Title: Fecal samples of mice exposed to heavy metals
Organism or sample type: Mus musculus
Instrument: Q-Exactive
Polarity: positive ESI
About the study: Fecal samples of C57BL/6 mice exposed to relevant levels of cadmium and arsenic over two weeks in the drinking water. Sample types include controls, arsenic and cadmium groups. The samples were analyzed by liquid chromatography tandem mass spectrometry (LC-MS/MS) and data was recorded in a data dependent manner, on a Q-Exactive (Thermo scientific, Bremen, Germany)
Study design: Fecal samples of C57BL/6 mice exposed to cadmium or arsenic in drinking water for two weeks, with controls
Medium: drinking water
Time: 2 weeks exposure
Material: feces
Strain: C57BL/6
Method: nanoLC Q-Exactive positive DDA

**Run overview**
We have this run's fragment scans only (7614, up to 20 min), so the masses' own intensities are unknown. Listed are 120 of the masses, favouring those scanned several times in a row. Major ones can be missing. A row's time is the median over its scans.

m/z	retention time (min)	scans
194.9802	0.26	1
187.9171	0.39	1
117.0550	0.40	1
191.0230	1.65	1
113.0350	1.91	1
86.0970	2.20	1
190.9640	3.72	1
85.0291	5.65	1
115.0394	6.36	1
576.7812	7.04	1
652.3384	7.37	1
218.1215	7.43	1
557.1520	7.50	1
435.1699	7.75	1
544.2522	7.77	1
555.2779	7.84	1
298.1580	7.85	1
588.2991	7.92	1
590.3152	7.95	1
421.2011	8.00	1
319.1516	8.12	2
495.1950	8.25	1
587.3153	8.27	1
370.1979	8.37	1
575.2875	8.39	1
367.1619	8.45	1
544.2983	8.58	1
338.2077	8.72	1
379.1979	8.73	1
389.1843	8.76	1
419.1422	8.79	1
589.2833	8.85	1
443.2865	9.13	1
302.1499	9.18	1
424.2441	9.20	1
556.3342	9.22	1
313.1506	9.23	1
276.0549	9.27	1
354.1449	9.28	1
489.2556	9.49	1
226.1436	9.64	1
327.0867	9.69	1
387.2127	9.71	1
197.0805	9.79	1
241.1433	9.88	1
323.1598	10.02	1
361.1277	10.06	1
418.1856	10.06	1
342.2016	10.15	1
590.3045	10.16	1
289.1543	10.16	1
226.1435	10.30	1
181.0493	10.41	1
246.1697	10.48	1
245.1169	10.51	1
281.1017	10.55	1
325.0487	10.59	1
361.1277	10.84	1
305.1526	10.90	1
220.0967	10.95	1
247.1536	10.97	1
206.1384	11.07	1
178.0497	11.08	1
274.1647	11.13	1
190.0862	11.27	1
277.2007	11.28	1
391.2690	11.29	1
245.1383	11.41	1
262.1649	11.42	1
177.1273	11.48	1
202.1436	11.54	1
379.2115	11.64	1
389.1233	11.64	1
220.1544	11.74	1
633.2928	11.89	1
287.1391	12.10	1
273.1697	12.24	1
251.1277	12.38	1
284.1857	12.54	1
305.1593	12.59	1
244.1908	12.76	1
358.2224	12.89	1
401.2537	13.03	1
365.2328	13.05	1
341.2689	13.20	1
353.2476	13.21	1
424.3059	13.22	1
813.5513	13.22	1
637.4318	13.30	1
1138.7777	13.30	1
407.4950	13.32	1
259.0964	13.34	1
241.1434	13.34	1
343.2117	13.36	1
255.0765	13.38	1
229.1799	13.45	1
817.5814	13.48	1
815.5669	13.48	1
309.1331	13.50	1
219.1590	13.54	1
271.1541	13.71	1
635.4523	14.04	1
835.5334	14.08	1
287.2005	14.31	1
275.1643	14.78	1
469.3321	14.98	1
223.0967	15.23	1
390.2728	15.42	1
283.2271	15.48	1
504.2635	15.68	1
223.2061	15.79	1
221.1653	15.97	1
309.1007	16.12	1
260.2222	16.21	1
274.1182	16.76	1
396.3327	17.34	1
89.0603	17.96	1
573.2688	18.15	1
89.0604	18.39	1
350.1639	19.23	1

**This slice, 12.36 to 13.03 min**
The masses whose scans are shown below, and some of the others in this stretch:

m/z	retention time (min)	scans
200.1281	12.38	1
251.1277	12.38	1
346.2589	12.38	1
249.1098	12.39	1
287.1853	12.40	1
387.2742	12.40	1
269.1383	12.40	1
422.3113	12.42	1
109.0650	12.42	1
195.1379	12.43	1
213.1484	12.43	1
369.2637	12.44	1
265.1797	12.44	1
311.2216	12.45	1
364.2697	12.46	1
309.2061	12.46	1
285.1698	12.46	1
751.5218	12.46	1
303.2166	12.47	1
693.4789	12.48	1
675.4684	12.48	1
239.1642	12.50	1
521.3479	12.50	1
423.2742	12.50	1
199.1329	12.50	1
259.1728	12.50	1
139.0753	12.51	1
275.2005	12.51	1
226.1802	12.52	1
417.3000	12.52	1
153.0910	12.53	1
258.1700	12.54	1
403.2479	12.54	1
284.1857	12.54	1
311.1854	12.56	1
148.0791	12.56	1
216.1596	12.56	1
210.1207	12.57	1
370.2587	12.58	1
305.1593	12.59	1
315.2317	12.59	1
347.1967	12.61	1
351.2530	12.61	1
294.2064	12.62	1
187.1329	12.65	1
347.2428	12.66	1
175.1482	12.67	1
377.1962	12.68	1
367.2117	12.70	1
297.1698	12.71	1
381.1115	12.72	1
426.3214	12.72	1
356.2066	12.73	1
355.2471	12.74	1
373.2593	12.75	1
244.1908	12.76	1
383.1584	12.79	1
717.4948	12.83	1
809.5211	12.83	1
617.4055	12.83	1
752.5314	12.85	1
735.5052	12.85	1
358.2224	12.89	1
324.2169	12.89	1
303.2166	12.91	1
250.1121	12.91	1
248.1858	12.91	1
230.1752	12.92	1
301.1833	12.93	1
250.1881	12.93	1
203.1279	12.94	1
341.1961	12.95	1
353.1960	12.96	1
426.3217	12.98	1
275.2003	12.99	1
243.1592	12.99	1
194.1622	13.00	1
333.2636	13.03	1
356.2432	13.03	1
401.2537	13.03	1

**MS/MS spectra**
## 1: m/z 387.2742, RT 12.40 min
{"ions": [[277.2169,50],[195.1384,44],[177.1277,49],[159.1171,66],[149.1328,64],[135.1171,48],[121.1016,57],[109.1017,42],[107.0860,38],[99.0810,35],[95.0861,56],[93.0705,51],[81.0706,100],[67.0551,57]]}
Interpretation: A weak lead: MG 18:2;O2, C21H38O6, [M+H]+.
Peaks:
67.0551 C5H7+
81.0706 C6H9+
93.0705 C7H9+
95.0861 C7H11+
99.0810 C6H11O+
107.0860 C8H11+
109.1017 C8H13+
121.1016 C9H13+
135.1171 C10H15+
149.1328 C11H17+
159.1171 C12H15+
177.1277 C12H17O+
195.1384 C12H19O2+
277.2169 C18H29O2+

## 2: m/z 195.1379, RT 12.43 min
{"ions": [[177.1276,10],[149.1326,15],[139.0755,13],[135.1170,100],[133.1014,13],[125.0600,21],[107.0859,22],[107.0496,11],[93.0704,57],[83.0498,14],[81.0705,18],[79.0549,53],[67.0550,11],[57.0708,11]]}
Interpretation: Ion formula C12H19O2+; adduct and structure open.
Peaks:
57.0708 C4H9+
67.0550 C5H7+
79.0549 C6H7+
81.0705 C6H9+
83.0498 C5H7O+
93.0704 C7H9+
107.0496 C7H7O+
107.0859 C8H11+
125.0600 C7H9O2+
133.1014 C10H13+
135.1170 C10H15+
139.0755 C8H11O2+
149.1326 C11H17+
177.1276 C12H17O+

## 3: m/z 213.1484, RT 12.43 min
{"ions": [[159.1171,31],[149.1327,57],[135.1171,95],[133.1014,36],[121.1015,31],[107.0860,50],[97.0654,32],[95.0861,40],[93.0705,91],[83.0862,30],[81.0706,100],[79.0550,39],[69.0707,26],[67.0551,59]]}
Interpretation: Ion formula C12H21O3+; adduct and structure open.
Peaks:
67.0551 C5H7+
69.0707 C5H9+
79.0550 C6H7+
81.0706 C6H9+
83.0862 C6H11+
93.0705 C7H9+
95.0861 C7H11+
97.0654 C6H9O+
107.0860 C8H11+
121.1015 C9H13+
133.1014 C10H13+
135.1171 C10H15+
149.1327 C11H17+
159.1171 C12H15+

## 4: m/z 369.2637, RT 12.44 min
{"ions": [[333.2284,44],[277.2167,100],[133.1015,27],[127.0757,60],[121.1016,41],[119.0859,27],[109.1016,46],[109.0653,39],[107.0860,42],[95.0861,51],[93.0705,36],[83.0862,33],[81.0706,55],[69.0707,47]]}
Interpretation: Elutes with scan 1, and the two masses fit one molecule, C21H38O6, as [M+H]+ there and [M+H-H2O]+ here. That would make the ion C21H37O5+.
Peaks:
69.0707 C5H9+
81.0706 C6H9+
83.0862 C6H11+
93.0705 C7H9+
95.0861 C7H11+
107.0860 C8H11+
109.0653 C7H9O+
109.1016 C8H13+
119.0859 C9H11+
121.1016 C9H13+
127.0757 C7H11O2+
133.1015 C10H13+
277.2167 C18H29O2+

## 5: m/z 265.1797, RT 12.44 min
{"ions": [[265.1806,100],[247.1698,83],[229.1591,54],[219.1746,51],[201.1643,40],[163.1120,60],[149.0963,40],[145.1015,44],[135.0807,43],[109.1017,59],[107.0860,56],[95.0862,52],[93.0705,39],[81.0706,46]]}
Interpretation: Ion formula C16H25O3+; adduct and structure open.
Peaks:
81.0706 C6H9+
93.0705 C7H9+
95.0862 C7H11+
107.0860 C8H11+
109.1017 C8H13+
135.0807 C9H11O+
145.1015 C11H13+
149.0963 C10H13O+
163.1120 C11H15O+
201.1643 C15H21+
219.1746 C15H23O+
229.1591 C16H21O+
247.1698 C16H23O2+
265.1806 precursor

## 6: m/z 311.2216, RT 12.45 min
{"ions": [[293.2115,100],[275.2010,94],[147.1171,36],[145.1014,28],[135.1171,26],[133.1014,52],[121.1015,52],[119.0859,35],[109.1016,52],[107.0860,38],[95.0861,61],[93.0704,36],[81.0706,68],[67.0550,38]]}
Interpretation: Ion formula C18H31O4+; adduct and structure open.
Peaks:
67.0550 C5H7+
81.0706 C6H9+
93.0704 C7H9+
95.0861 C7H11+
107.0860 C8H11+
109.1016 C8H13+
119.0859 C9H11+
121.1015 C9H13+
133.1014 C10H13+
135.1171 C10H15+
145.1014 C11H13+
147.1171 C11H15+
275.2010 C18H27O2+
293.2115 C18H29O3+

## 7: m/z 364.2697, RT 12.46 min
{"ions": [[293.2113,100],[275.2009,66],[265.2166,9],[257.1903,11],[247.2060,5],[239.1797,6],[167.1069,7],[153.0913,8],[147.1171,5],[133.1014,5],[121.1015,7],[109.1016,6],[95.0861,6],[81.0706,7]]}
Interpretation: Ion C18H38NO6+, likely [M+NH4]+ of C18H34O6; structure open.
Peaks:
81.0706 C6H9+
95.0861 C7H11+
109.1016 C8H13+
121.1015 C9H13+
133.1014 C10H13+
147.1171 C11H15+
153.0913 C9H13O2+
167.1069 C10H15O2+
247.2060 C17H27O+
265.2166 C17H29O2+
275.2009 C18H27O2+
293.2113 C18H29O3+

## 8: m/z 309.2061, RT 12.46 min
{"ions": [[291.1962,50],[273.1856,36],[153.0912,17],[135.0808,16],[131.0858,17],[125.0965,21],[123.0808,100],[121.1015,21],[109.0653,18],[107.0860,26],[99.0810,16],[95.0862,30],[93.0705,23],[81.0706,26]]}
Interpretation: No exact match. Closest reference: FA 18:2;O3 ([M+H-2H2O]+ 293.2111), shifted by +15.9949 (+O). (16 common, 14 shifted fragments) Ion formula C18H29O4+. The link is tentative.
Peaks:
81.0706 C6H9+
93.0705 C7H9+
95.0862 C7H11+
99.0810 C6H11O+
107.0860 C8H11+
109.0653 C7H9O+
121.1015 C9H13+
123.0808 C8H11O+
125.0965 C8H13O+
131.0858 C10H11+
135.0808 C9H11O+
153.0912 C9H13O2+
273.1856 C18H25O2+
291.1962 C18H27O3+

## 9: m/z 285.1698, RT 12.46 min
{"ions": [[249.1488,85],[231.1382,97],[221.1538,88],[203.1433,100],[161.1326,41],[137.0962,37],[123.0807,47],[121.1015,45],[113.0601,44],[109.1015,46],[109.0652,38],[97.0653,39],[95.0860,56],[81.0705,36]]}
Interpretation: Ion C15H25O5+, likely [M+H]+ of C15H24O5; structure open.
Possible structures for C15H24O5 [M+H]+ (probability):
Dihydroartemisinin, CC1CCC2C(C)C(O)OC3OC4(C)CCC1C32OO4 28%
CC1CCC2C(C)C(O)OC3OCC4(C)CC1C32OO4 14%
CC(C=O)C1CCC(C)C2CCC3(C)OOC12C(O)O3 9%
CC1CCC2C(C)(O)COC3OC4(C)CCC1C32OO4 4%
CC1C2CCCC3CCC4(C)OOC32C(O4)OC1(C)O 4%
none of these 41%
Peaks:
81.0705 C6H9+
95.0860 C7H11+
97.0653 C6H9O+
109.0652 C7H9O+
109.1015 C8H13+
113.0601 C6H9O2+
121.1015 C9H13+
123.0807 C8H11O+
137.0962 C9H13O+
161.1326 C12H17+
203.1433 C14H19O+
221.1538 C14H21O2+
231.1382 C15H19O2+
249.1488 C15H21O3+

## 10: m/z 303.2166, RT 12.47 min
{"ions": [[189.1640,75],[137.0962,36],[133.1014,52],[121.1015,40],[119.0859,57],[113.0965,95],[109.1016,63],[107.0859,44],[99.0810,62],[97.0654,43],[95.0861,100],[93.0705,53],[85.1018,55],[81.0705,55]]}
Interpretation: Ion C16H31O5+, likely [M+H]+ of C16H30O5; structure open.
Peaks:
81.0705 C6H9+
85.1018 C6H13+
93.0705 C7H9+
95.0861 C7H11+
97.0654 C6H9O+
99.0810 C6H11O+
107.0859 C8H11+
109.1016 C8H13+
113.0965 C7H13O+
119.0859 C9H11+
121.1015 C9H13+
133.1014 C10H13+
137.0962 C9H13O+
189.1640 C14H21+

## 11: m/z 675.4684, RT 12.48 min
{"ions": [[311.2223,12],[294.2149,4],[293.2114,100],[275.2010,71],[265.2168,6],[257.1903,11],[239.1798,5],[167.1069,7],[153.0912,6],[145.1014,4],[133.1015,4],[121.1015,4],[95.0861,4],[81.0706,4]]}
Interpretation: Ion formula C36H67O11+; adduct and structure open. This ion alone may not settle the call.
Peaks:
95.0861 C7H11+
121.1015 C9H13+
153.0912 C9H13O2+
167.1069 C10H15O2+
239.1798 C18H23+
257.1903 C18H25O+
265.2168 C17H29O2+
275.2010 C18H27O2+
293.2114 C18H29O3+
311.2223 C18H31O4+

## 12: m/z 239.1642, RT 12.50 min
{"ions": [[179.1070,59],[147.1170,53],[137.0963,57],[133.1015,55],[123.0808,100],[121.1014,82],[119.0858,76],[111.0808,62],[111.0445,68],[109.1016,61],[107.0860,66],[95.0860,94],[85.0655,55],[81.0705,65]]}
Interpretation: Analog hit: Walleminone | C=C1CC(O)C(O)C(C)C(=O)CC2C1CC2(C)C | [M+H]+ | delta -14.0157 | -CH2. 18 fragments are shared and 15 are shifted. Likely C14H22O3, observed as [M+H]+. The link is tentative.
Peaks:
81.0705 C6H9+
85.0655 C5H9O+
95.0860 C7H11+
107.0860 C8H11+
109.1016 C8H13+
111.0445 C6H7O2+
111.0808 C7H11O+
119.0858 C9H11+
121.1014 C9H13+
123.0808 C8H11O+
133.1015 C10H13+
137.0963 C9H13O+
147.1170 C11H15+
179.1070 C11H15O2+

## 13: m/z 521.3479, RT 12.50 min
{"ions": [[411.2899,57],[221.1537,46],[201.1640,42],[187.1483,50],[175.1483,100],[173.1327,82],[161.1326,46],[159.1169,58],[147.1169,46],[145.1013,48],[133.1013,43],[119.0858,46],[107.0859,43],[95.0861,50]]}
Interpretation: Ion formula C30H49O7+; adduct and structure open.
Peaks:
95.0861 C7H11+
107.0859 C8H11+
119.0858 C9H11+
133.1013 C10H13+
145.1013 C11H13+
147.1169 C11H15+
159.1169 C12H15+
161.1326 C12H17+
173.1327 C13H17+
175.1483 C13H19+
187.1483 C14H19+
201.1640 C15H21+
221.1537 C14H21O2+
411.2899 C27H39O3+

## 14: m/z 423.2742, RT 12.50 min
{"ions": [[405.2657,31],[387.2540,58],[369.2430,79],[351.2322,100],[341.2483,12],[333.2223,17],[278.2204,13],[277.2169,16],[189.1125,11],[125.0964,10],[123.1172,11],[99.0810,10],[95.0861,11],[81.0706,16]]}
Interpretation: Ion C24H39O6+, likely [M+H]+ of C24H38O6; structure open.
Peaks:
81.0706 C6H9+
95.0861 C7H11+
99.0810 C6H11O+
123.1172 C9H15+
125.0964 C8H13O+
189.1125 C9H17O4+
277.2169 C18H29O2+
333.2223 C24H29O+
341.2483 C23H33O2+
351.2322 C24H31O2+
369.2430 C24H33O3+
387.2540 C24H35O4+
405.2657 C24H37O5+

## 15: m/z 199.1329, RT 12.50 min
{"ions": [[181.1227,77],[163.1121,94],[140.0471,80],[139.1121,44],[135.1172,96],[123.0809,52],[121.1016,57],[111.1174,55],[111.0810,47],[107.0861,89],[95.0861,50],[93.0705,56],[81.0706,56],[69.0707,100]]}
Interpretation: Ion C11H19O3+, likely [M+H]+ of C11H18O3; structure open.
Peaks:
69.0707 C5H9+
81.0706 C6H9+
93.0705 C7H9+
95.0861 C7H11+
107.0861 C8H11+
111.0810 C7H11O+
111.1174 C8H15+
121.1016 C9H13+
123.0809 C8H11O+
135.1172 C10H15+
139.1121 C9H15O+
163.1121 C11H15O+
181.1227 C11H17O2+

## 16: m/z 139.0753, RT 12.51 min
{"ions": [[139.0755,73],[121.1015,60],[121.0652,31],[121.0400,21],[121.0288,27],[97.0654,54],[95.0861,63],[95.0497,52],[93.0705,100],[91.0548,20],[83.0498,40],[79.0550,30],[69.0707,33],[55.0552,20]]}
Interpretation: Ion C8H11O2+, likely [M+H]+ of C8H10O2; structure open.
Peaks:
55.0552 C4H7+
69.0707 C5H9+
79.0550 C6H7+
83.0498 C5H7O+
91.0548 C7H7+
93.0705 C7H9+
95.0497 C6H7O+
95.0861 C7H11+
97.0654 C6H9O+
121.0652 C8H9O+
139.0755 precursor

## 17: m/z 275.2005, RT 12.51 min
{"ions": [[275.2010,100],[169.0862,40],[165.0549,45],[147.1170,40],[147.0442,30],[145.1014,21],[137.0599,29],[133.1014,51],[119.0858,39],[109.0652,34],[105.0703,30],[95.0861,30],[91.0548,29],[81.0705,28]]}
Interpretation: Ion formula C18H27O2+; adduct and structure open. May be an in-source fragment.
Peaks:
81.0705 C6H9+
91.0548 C7H7+
95.0861 C7H11+
105.0703 C8H9+
109.0652 C7H9O+
119.0858 C9H11+
133.1014 C10H13+
137.0599 C8H9O2+
145.1014 C11H13+
147.0442 C9H7O2+
147.1170 C11H15+
275.2010 precursor

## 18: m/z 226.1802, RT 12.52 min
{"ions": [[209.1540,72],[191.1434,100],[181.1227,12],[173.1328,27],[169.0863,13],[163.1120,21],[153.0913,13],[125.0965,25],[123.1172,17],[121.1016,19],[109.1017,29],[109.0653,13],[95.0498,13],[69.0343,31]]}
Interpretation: Ion formula C13H24NO2+; adduct and structure open.
Peaks:
69.0343 C4H5O+
95.0498 C6H7O+
109.0653 C7H9O+
109.1017 C8H13+
121.1016 C9H13+
123.1172 C9H15+
125.0965 C8H13O+
153.0913 C9H13O2+
163.1120 C11H15O+
173.1328 C13H17+
181.1227 C11H17O2+
191.1434 C13H19O+
209.1540 C13H21O2+

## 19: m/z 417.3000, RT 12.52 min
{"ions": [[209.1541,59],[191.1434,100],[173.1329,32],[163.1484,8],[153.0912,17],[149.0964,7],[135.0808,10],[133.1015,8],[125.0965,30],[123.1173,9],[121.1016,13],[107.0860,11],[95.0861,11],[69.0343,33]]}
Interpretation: Ion formula C26H41O4+; adduct and structure open.
Peaks:
69.0343 C4H5O+
95.0861 C7H11+
107.0860 C8H11+
121.1016 C9H13+
123.1173 C9H15+
125.0965 C8H13O+
133.1015 C10H13+
135.0808 C9H11O+
149.0964 C10H13O+
153.0912 C9H13O2+
163.1484 C12H19+
173.1329 C13H17+
191.1434 C13H19O+
209.1541 C13H21O2+

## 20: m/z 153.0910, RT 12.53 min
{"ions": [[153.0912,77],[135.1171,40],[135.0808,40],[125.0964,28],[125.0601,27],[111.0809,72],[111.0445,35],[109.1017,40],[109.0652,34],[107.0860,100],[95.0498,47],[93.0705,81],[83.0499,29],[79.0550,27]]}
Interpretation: Ion formula C9H13O2+; adduct and structure open.
Peaks:
79.0550 C6H7+
83.0499 C5H7O+
93.0705 C7H9+
95.0498 C6H7O+
107.0860 C8H11+
109.0652 C7H9O+
109.1017 C8H13+
111.0445 C6H7O2+
111.0809 C7H11O+
125.0601 C7H9O2+
125.0964 C8H13O+
135.0808 C9H11O+
153.0912 precursor

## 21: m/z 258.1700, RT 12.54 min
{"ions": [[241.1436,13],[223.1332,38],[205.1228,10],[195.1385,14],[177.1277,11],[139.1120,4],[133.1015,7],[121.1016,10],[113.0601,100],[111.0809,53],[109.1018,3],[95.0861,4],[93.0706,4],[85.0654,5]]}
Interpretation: Ion formula C13H24NO4+; adduct and structure open.
Peaks:
85.0654 C5H9O+
111.0809 C7H11O+
113.0601 C6H9O2+
121.1016 C9H13+
133.1015 C10H13+
177.1277 C12H17O+
195.1385 C12H19O2+
205.1228 C13H17O2+
223.1332 C13H19O3+
241.1436 C13H21O4+

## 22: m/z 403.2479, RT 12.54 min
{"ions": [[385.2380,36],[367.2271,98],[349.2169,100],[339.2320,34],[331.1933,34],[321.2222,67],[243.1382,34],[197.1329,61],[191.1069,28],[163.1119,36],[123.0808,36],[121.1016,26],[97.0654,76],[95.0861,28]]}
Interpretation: Ion C24H35O5+, likely [M+H]+ of C24H34O5; structure open. Likely class: Steroids and steroid derivatives.
Possible structures for C24H34O5 [M+H]+ (probability):
7alpha-Hydroxy-3,12-dioxochol-4-en-24-oic Acid, CC(CCC(=O)O)C1CCC2C3C(O)CC4=CC(=O)CCC4(C)C3CC(=O)C12C 7%
CC12C(=O)CC3C(C(=O)CC4(C)CC(=O)CCC34C)C1CCC2CCCC(=O)O 4%
3,12,15-Trioxo-5beta-cholan-24-oic Acid, CC(CCC(=O)O)C1CC(=O)C2C3CCC4CC(=O)CCC4(C)C3CC(=O)C12C 3%
CC(CCC(=O)O)C1CCC2C3CCC4=C(O)C(=O)CCC4(C)C3CC(=O)C12C 3%
none of these 83%
Peaks:
95.0861 C7H11+
97.0654 C6H9O+
121.1016 C9H13+
123.0808 C8H11O+
163.1119 C11H15O+
191.1069 C12H15O2+
197.1329 C15H17+
243.1382 C16H19O2+
321.2222 C23H29O+
331.1933 C20H27O4+
339.2320 C23H31O2+
349.2169 C24H29O2+
367.2271 C24H31O3+
385.2380 C24H33O4+

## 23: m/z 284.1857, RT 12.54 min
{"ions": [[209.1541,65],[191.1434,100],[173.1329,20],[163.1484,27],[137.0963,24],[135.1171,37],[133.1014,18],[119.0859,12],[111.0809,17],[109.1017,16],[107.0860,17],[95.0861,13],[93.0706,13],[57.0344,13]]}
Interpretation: Ion formula C15H26NO4+; adduct and structure open.
Peaks:
57.0344 C3H5O+
93.0706 C7H9+
95.0861 C7H11+
107.0860 C8H11+
109.1017 C8H13+
111.0809 C7H11O+
119.0859 C9H11+
133.1014 C10H13+
135.1171 C10H15+
137.0963 C9H13O+
163.1484 C12H19+
173.1329 C13H17+
191.1434 C13H19O+
209.1541 C13H21O2+

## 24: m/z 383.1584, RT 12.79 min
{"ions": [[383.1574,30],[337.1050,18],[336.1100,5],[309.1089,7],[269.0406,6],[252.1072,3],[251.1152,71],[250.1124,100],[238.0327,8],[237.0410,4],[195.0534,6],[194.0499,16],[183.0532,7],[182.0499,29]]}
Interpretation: Tentatively CSc1nc(NCC=C(C)C)c2ncn(C3OC(CO)C(O)C3O)c2n1 (C16H23N5O4S, [M+H]+). What was isolated is the M+1 isotope of that ion.

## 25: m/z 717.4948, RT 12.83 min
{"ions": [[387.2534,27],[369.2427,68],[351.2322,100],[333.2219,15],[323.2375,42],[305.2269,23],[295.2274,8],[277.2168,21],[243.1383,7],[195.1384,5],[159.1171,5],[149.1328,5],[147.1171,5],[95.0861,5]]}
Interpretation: Formula candidates: C42H69O9+ 0.59. The first would be C42H68O9 as [M+H]+. Assuming C42H69O9+: fragments: 387.2534 C24H35O4+, 369.2427 C24H33O3+, 351.2322 C24H31O2+, 333.2219 C24H29O+, 323.2375 C23H31O+, 305.2269 C23H29+, 295.2274 C18H31O3+, 277.2168 C18H29O2+, 243.1383 C16H19O2+, 195.1384 C12H19O2+, 159.1171 C12H15+, 149.1328 C11H17+, 147.1171 C11H15+, 95.0861 C7H11+.

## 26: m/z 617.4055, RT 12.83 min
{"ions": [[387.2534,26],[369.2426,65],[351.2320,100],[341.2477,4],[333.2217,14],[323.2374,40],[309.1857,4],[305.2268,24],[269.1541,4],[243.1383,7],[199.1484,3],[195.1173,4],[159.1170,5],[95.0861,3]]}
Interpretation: Ion C36H57O8+, likely [M+H]+ of C36H56O8; structure open.
Possible structures for C36H56O8 [M+H]+ (probability):
CC(CCC(=O)O)C1CCC2C3C(=O)CC4CC(OC(=O)CCCCCCCCCCC(=O)O)CCC4(C)C3CC(=O)C12C (in silico) 17%
none of these 83%
Peaks:
159.1170 C12H15+
195.1173 C15H15+
243.1383 C16H19O2+
269.1541 C18H21O2+
305.2268 C23H29+
309.1857 C21H25O2+
323.2374 C23H31O+
333.2217 C24H29O+
341.2477 C23H33O2+
351.2320 C24H31O2+
369.2426 C24H33O3+
387.2534 C24H35O4+

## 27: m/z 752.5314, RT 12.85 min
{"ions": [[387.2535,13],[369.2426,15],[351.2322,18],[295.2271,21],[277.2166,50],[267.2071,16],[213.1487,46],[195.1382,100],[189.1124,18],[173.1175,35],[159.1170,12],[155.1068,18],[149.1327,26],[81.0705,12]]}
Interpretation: Best ion formula, uncertain: C42H74NO10+.
Possible structures for C42H70O10 [M+NH4]+ (probability):
17-Epi-deoxy(O-8)-salinomycin, CCC(C(=O)O)C1CCC(C)C(C(C)C(O)C(C)C(=O)C(CC)C2OC3(C=CCC4(CCC(C)(C5CCC(O)(CC)C(C)O5)O4)O3)C(C)CC2C)O1 24%
CCC(C=O)C1CCC(C)C(C(C)C(O)C(C)C(=O)C(CC)C2OC3(C=CC(O)C4(CCC(C)(C5CCC(O)(CC)C(C)O5)O4)O3)C(C)CC2C)O1 8%
CCC(CC(C)C(O)C(C)C1OC(C(CC)C(=O)O)CCC1C)C1OC2(C=CC(=O)C3(CCC(C)(C4CCC(O)(CC)C(C)O4)O3)O2)C(C)CC1C 5%
CCC1CCC(C2(C)CCC3(O2)OC2(CCC3=O)OC(C(CC)C(=O)C(C)C(O)C(C)C3OC(C(CC)C(=O)O)CCC3C)C(C)CC2C)OC1C 4%
CCC(C(=O)O)C1CCC(C)C(C(C)CC(C)C(=O)C(CC)C2OC3(OC4(C=CC3O)CCC(C)(C3CCC(O)(CC)C(C)O3)O4)C(C)CC2C)O1 3%
none of these 56%
Peaks:
81.0705 C6H9+
149.1327 C11H17+
155.1068 C9H15O2+
159.1170 C12H15+
173.1175 C9H17O3+
189.1124 C9H17O4+
195.1382 C12H19O2+
213.1487 C12H21O3+
277.2166 C18H29O2+
295.2271 C18H31O3+
351.2322 C24H31O2+
369.2426 C24H33O3+
387.2535 C24H35O4+

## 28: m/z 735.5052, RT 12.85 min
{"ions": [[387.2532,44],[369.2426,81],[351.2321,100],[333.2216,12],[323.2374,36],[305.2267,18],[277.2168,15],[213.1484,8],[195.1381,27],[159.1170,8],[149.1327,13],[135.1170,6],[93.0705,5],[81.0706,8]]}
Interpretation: Formula candidates: C42H71O10+ 0.60. The first would be C42H70O10 as [M+H]+. Assuming C42H71O10+: fragments: 387.2532 C24H35O4+, 369.2426 C24H33O3+, 351.2321 C24H31O2+, 333.2216 C24H29O+, 323.2374 C23H31O+, 305.2267 C23H29+, 277.2168 C18H29O2+, 213.1484 C12H21O3+, 195.1381 C12H19O2+, 159.1170 C12H15+, 149.1327 C11H17+, 135.1170 C10H15+, 93.0705 C7H9+, 81.0706 C6H9+.

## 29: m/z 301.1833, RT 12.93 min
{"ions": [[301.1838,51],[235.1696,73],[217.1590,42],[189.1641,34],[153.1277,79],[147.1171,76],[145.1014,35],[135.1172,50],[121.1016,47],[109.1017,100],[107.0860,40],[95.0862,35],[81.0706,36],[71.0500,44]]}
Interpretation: Low-mass fragments fit 135.1172 C10H15+, 121.1016 C9H13+, 109.1017 C8H13+, 107.0860 C8H11+, 95.0862 C7H11+, 81.0706 C6H9+, 71.0500 C4H7O+.

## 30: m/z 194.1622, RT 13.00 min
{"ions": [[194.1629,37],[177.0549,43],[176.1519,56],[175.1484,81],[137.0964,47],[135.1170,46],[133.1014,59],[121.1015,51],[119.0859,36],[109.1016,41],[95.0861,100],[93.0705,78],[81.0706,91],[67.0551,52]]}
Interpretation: Ion formula C13H21O+; adduct and structure open. What was isolated is the M+1 isotope of that ion.

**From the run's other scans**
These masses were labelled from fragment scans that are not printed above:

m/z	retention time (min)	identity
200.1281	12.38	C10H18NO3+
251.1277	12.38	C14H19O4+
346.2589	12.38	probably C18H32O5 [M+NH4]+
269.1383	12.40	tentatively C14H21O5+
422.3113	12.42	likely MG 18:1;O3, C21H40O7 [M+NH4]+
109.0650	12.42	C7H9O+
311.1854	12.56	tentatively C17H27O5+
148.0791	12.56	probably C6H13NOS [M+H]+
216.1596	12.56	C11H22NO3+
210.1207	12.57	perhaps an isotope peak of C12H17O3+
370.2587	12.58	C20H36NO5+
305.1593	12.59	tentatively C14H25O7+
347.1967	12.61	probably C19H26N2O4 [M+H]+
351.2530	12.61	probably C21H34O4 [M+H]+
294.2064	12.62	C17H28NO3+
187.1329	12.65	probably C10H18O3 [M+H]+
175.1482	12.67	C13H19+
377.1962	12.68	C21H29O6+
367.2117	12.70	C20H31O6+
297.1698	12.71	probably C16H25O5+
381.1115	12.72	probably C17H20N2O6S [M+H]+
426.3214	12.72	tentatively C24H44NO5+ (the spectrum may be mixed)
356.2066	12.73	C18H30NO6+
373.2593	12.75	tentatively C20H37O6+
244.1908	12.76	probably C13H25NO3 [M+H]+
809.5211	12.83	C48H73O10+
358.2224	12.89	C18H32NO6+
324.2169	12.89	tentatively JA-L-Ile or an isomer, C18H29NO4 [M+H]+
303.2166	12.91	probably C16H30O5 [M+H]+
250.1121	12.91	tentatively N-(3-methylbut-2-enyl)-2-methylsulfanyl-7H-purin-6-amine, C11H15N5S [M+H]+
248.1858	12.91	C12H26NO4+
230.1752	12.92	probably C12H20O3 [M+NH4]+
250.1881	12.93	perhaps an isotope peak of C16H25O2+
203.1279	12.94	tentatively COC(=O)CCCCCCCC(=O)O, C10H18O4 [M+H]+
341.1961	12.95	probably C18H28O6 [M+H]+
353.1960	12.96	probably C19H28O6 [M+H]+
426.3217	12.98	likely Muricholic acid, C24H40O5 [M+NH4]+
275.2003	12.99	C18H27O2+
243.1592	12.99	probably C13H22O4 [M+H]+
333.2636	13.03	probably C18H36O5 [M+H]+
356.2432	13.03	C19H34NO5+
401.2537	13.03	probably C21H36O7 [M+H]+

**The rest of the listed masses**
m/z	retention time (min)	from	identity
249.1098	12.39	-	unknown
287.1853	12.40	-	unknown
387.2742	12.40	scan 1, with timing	tentatively MG 18:2;O2, C21H38O6 [M+H]+, though it may just be [M+H-H2O]+ of the molecule that gives 422.3113 (likely MG 18:1;O3)
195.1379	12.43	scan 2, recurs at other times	C12H19O2+ (perhaps background, or a peak's tail)
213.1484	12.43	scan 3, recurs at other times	C12H21O3+ (perhaps background, or a peak's tail)
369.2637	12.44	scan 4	C21H37O5+
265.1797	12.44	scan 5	C16H25O3+
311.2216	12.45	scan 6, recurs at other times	C18H31O4+ (perhaps background, or a peak's tail)
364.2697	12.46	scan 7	probably C18H34O6 [M+NH4]+
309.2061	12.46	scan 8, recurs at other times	C18H29O4+ (perhaps background, or a peak's tail)
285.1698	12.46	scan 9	probably C15H24O5 [M+H]+
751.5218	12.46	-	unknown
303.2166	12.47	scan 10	probably C16H30O5 [M+H]+
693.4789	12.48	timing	probably [2M+H]+ of the molecule that gives 364.2697 (C18H34O6)
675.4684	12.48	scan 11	probably C36H67O11+
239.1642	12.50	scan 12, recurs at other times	probably C14H22O3 [M+H]+ (perhaps background, or a peak's tail)
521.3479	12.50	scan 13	C30H49O7+
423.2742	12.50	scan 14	probably C24H38O6 [M+H]+
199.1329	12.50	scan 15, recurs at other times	probably C11H18O3 [M+H]+ (perhaps background, or a peak's tail)
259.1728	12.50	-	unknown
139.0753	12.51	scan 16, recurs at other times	probably C8H10O2 [M+H]+ (perhaps background, or a peak's tail)
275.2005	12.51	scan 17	C18H27O2+
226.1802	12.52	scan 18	C13H24NO2+
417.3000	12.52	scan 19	C26H41O4+
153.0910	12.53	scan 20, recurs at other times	C9H13O2+ (perhaps background, or a peak's tail)
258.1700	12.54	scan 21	C13H24NO4+
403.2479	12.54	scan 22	probably C24H34O5 [M+H]+
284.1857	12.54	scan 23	C15H26NO4+
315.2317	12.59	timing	probably [M+H-2H2O]+ of the molecule that gives 351.2530 (C21H34O4)
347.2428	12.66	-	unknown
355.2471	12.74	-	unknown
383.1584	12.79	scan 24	perhaps an isotope peak of C16H24N5O4S+
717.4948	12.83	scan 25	unknown
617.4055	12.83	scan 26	probably C36H56O8 [M+H]+
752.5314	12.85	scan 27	tentatively C42H74NO10+
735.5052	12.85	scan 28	unknown
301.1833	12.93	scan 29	unknown
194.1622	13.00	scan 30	perhaps an isotope peak of C13H21O+

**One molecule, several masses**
- At 12.46 min, 2 masses probably come from one molecule, C18H34O6: 364.2697 [M+NH4]+ and 693.4789 [2M+H]+.
- At 12.61 min, 2 masses probably come from one molecule, C21H34O4: 351.2530 [M+H]+ and 315.2317 [M+H-2H2O]+.